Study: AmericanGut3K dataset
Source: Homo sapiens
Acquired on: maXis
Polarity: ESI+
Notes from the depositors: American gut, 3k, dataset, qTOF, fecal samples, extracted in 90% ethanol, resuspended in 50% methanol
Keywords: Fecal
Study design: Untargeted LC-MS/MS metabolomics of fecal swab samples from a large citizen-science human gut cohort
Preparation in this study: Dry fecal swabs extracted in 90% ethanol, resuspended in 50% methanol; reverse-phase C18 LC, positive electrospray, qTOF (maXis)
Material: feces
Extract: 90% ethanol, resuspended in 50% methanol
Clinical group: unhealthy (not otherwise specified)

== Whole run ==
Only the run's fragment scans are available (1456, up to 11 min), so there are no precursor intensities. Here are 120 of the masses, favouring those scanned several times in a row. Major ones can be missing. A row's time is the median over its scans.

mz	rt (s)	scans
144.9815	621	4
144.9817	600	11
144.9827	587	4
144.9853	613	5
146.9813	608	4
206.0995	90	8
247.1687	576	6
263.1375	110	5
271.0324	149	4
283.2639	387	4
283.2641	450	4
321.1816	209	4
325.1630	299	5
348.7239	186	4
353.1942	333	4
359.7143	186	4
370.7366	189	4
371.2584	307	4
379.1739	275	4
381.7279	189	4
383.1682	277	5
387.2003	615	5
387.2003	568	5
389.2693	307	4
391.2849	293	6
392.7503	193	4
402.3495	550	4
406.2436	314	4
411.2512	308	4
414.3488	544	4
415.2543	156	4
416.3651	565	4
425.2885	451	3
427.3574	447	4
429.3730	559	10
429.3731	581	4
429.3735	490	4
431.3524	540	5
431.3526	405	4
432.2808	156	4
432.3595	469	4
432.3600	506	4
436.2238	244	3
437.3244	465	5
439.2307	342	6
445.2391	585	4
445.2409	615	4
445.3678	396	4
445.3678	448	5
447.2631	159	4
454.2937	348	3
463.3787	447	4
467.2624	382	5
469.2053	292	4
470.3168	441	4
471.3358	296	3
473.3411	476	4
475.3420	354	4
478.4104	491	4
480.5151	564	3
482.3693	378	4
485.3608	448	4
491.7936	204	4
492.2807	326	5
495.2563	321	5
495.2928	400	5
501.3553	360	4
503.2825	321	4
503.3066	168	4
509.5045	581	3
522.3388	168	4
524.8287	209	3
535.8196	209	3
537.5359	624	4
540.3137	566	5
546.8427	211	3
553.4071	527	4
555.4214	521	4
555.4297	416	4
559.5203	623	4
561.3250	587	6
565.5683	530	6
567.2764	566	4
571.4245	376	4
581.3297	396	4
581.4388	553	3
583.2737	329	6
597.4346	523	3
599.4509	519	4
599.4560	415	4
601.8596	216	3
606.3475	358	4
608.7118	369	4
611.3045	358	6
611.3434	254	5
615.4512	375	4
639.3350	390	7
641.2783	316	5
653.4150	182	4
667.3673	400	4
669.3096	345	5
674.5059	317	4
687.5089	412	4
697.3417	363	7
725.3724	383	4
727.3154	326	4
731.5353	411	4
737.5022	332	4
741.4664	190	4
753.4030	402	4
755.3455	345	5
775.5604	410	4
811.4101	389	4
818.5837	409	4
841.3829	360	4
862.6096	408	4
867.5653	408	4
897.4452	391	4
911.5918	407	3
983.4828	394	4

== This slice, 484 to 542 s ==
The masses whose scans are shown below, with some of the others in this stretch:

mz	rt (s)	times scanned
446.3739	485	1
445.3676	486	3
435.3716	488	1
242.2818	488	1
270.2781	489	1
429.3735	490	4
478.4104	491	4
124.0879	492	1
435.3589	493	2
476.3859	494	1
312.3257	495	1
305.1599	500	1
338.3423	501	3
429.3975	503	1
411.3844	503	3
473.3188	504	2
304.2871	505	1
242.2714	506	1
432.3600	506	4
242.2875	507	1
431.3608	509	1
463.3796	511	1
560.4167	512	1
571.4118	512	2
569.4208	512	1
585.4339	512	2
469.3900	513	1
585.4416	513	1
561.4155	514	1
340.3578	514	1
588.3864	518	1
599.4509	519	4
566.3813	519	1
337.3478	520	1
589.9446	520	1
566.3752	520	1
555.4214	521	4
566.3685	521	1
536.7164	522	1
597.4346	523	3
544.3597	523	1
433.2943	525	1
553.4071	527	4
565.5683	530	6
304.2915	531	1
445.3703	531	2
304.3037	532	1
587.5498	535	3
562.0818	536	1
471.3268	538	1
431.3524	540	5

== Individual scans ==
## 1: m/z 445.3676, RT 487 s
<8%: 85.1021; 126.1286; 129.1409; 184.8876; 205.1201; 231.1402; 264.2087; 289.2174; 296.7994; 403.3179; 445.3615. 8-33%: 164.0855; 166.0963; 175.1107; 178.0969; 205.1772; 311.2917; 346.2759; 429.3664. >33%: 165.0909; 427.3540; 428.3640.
Likely formula C29H48O3 ([M+H]+, ion C29H49O3+). Class: Prenol lipids.
Peak assignments: m/z 445.3615 C29H49O3+ precursor | m/z 428.3640 C29H48O2+• | m/z 427.3540 C29H47O2+ (H2O lost) | m/z 403.3179 C26H43O3+ (C3H6 lost) | m/z 289.2174 C19H29O2+ | m/z 175.1107 C12H15O+ | m/z 165.0909 C10H13O2+

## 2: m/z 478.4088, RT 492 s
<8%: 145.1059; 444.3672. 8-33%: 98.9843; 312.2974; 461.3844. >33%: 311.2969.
Ion formula C26H56NO6+; adduct and structure open. Some main peaks are unassigned, so the spectrum may be mixed.

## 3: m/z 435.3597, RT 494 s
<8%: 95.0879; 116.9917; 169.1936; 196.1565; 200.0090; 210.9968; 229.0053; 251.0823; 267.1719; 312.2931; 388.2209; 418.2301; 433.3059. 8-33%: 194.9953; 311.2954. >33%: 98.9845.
Tentatively didodecyl hydrogen phosphate, CCCCCCCCCCCCOP(=O)(O)OCCCCCCCCCCCC or a related isomer (C24H51O4P, [M+H]+). Class: Organic phosphoric acids and derivatives.
Peak assignments: m/z 267.1719 C12H28O4P+ | m/z 98.9845 H4O4P+

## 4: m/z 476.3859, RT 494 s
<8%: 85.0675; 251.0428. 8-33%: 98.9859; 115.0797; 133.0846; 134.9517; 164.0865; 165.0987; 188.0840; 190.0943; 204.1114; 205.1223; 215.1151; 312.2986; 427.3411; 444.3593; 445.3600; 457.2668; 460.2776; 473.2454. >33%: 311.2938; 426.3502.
Best ion formula, uncertain: C26H55NO4P+. Another ion of the same compound would help confirm this.

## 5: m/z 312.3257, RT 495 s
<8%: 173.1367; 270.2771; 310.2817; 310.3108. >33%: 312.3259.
Likely formula C20H41NO ([M+H]+, ion C20H42NO+).

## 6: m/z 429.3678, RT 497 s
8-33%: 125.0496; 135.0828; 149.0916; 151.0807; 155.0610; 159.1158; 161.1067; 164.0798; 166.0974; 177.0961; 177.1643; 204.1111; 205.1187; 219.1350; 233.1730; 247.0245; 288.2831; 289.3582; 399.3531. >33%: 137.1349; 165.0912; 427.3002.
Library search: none. Formula: undetermined. Fragments with one fitting formula: 161.1067 C10H13N2+, 159.1158 C12H15+, 149.0916 C5H13N2O3+.

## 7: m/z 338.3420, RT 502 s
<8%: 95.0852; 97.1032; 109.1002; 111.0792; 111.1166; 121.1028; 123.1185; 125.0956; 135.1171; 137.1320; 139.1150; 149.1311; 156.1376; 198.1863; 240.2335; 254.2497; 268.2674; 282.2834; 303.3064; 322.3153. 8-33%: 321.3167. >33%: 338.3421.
Ion formula C22H44NO+; adduct and structure open. A better scan would help confirm this.

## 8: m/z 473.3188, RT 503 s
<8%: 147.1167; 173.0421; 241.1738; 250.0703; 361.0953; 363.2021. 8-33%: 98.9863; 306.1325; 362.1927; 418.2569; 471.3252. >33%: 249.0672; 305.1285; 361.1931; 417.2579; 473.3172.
Likely formula C29H45O3P ([M+H]+, ion C29H46O3P+). Class: Benzene and substituted derivatives. A better scan would help confirm this.
Structure candidates for C29H45O3P [M+H]+, most likely first: bis(2,4-ditert-butylphenyl) methyl phosphite, COP(Oc1ccc(C(C)(C)C)cc1C(C)(C)C)Oc1ccc(C(C)(C)C)cc1C(C)(C)C: 0.24 | CC(C)(C)c1ccc(OP(C)(=O)Oc2ccc(C(C)(C)C)cc2C(C)(C)C)c(C(C)(C)C)c1: 0.07 | Cc1cc(C(C)(C)C)c(OP(O)Oc2ccc(C(C)(C)C)cc2C(C)(C)C)c(C(C)(C)C)c1: 0.03 | not listed: 0.66
Peak assignments: m/z 473.3172 C29H46O3P+ precursor | m/z 361.1931 C21H30O3P+ | m/z 305.1285 C17H22O3P+ | m/z 249.0672 C13H14O3P+ | m/z 147.1167 C11H15+

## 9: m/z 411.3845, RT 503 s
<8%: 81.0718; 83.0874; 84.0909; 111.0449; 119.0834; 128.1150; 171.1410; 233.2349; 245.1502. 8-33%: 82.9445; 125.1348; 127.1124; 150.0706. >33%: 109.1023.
Ion formula C26H51O3+; adduct and structure open. A better scan would help confirm this.

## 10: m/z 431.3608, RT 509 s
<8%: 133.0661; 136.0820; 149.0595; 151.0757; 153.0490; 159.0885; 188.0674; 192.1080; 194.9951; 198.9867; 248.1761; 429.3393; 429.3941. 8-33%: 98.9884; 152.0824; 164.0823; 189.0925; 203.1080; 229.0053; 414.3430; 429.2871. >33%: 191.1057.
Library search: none. Ranked ion formulas (unconfirmed): C27H47N2O2+ 0.08.

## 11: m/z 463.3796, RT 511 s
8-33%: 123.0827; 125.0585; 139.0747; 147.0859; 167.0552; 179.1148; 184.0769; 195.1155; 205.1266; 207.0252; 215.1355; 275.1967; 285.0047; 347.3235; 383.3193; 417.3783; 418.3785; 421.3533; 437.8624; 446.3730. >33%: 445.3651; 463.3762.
Ion formula C29H51O4+; adduct and structure open. A better scan would help confirm this.

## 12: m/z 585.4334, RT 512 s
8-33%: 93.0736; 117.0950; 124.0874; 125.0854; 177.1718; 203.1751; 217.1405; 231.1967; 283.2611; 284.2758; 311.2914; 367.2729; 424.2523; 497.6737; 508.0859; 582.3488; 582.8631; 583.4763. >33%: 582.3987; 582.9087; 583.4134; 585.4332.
Best ion formula, uncertain: C33H61O8+. A better scan would help confirm this. Some main peaks are unassigned, so the spectrum may be mixed.

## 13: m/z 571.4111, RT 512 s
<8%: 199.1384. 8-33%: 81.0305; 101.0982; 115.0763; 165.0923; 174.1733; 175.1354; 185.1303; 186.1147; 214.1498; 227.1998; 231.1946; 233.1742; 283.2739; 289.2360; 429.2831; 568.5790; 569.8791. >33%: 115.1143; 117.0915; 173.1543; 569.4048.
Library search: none. Formula: undetermined. Fragments with one fitting formula: 173.1543 C10H21O2+, 117.0915 C6H13O2+.

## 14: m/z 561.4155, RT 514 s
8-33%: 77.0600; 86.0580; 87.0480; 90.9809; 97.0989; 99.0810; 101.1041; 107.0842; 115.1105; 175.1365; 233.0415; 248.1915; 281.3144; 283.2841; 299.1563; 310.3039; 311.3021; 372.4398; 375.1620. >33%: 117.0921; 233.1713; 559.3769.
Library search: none. Formula: undetermined. Fragments with one fitting formula: 99.0810 C6H11O+, 77.0600 C3H9O2+.

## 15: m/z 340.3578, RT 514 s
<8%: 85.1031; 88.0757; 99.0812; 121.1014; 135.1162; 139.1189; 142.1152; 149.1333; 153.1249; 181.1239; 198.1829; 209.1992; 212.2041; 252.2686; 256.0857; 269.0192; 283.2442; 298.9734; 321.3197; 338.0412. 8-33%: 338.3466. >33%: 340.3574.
Ion formula C22H46NO+; adduct and structure open. A better scan would help confirm this.

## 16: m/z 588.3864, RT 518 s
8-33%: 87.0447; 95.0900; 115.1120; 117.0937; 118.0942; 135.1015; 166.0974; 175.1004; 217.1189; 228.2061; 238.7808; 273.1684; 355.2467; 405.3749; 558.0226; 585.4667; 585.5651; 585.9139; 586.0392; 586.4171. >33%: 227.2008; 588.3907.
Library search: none. Formula: undetermined. Fragments with one fitting formula: 135.1015 C6H15O3+, 115.1120 C7H15O+, 87.0447 C4H7O2+.

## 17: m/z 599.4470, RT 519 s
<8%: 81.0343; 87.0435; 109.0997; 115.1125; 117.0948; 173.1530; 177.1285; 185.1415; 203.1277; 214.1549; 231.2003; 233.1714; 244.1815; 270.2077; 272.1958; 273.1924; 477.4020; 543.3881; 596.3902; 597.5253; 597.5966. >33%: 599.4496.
Best ion formula, uncertain: C32H64NaO8+. A better scan would help confirm this.

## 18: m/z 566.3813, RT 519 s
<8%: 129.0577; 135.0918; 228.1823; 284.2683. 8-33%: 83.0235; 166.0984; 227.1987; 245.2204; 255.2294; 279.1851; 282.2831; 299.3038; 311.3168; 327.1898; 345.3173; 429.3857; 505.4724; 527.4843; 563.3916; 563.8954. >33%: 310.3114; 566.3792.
Best ion formula, uncertain: C28H57NO8P+.

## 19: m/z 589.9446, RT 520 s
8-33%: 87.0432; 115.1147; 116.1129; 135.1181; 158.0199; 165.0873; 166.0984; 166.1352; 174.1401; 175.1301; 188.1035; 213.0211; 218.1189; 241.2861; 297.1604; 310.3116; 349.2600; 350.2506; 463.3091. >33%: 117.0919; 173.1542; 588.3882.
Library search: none. Formula: undetermined. Fragments with one fitting formula: 173.1542 C10H21O2+, 87.0432 C4H7O2+.

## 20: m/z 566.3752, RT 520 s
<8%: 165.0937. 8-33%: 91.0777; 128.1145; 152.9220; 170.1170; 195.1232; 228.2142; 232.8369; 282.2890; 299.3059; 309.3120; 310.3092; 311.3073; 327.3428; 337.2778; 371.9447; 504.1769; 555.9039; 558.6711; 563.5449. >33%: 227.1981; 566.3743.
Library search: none. Formula: undetermined.

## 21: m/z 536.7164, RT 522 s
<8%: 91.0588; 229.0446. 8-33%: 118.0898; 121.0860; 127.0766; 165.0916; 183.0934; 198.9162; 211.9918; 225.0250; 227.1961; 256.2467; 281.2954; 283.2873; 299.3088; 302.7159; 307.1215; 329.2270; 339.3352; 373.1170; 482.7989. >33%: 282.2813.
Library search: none. Formula: undetermined. Fragments with one fitting formula: 165.0916 C10H13O2+, 121.0860 C5H13O3+.

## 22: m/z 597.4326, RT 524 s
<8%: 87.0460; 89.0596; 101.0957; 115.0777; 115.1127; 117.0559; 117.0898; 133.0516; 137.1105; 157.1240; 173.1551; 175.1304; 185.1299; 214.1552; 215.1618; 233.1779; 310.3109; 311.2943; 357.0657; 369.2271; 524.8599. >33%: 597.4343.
Best ion formula, uncertain: C32H62NaO8+. Another ion of the same compound would help confirm this.

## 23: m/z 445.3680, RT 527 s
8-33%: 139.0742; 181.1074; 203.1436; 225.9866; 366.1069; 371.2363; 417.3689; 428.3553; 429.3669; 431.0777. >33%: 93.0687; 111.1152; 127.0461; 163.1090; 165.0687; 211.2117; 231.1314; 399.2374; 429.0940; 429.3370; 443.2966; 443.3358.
Best ion formula, uncertain: C29H49O3+.

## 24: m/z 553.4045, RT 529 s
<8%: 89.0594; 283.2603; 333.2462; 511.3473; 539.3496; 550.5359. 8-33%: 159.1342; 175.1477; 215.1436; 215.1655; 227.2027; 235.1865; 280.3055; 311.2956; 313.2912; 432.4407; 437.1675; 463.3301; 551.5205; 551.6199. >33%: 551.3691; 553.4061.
Best ion formula, uncertain: C30H58NaO7+. Another ion of the same compound would help confirm this.

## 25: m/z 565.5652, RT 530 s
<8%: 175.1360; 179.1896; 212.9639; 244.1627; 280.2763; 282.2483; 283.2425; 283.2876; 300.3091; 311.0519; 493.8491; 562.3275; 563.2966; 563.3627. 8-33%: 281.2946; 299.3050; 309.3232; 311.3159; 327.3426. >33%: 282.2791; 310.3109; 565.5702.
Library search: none. Ranked ion formulas (unconfirmed): C36H73N2O2+ 0.25.

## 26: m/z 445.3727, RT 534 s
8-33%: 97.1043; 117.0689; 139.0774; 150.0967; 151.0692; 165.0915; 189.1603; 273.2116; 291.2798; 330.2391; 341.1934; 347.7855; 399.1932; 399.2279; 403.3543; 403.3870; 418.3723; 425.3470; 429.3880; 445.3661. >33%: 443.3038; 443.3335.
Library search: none. Formula: undetermined. Fragments with one fitting formula: 165.0915 C10H13O2+, 117.0689 C9H9+.

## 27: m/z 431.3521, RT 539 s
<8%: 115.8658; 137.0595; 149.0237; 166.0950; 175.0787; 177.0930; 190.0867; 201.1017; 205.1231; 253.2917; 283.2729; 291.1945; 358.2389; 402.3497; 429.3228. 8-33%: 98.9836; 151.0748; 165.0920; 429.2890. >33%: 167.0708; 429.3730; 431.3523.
Best ion formula, uncertain: C28H47O3+.

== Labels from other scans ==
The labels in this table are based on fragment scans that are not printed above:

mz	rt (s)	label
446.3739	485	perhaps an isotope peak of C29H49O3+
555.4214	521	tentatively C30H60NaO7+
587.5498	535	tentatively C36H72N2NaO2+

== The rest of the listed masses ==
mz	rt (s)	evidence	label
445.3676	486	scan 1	probably C29H48O3 [M+H]+
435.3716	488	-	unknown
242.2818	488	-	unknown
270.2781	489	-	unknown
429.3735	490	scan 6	unknown
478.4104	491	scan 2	probably C26H56NO6+ (the spectrum may be mixed)
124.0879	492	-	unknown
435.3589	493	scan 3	tentatively didodecyl hydrogen phosphate or an isomer, C24H51O4P [M+H]+, usually a lab contaminant
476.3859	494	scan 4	tentatively C26H55NO4P+
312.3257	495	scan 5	probably C20H41NO [M+H]+
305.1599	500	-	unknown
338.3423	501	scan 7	probably C22H44NO+
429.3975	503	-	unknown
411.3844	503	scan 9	probably C26H51O3+
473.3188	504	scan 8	probably C29H45O3P [M+H]+
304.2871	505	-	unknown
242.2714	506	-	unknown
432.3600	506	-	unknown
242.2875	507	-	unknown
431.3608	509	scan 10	unknown
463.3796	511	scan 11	probably C29H51O4+
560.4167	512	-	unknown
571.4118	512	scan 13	unknown
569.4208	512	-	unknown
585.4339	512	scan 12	tentatively C33H61O8+ (the spectrum may be mixed)
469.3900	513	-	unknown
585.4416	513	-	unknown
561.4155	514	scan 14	unknown
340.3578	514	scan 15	probably C22H46NO+
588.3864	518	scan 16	unknown
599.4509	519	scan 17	tentatively C32H64NaO8+
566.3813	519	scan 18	tentatively C28H57NO8P+
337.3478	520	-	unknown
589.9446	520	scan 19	unknown
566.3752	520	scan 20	unknown
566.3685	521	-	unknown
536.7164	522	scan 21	unknown
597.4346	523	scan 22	tentatively C32H62NaO8+
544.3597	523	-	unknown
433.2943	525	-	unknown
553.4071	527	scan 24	tentatively C30H58NaO7+
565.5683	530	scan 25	unknown
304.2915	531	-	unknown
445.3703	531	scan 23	tentatively C29H49O3+
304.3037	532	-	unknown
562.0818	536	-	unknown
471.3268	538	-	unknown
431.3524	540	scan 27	tentatively C28H47O3+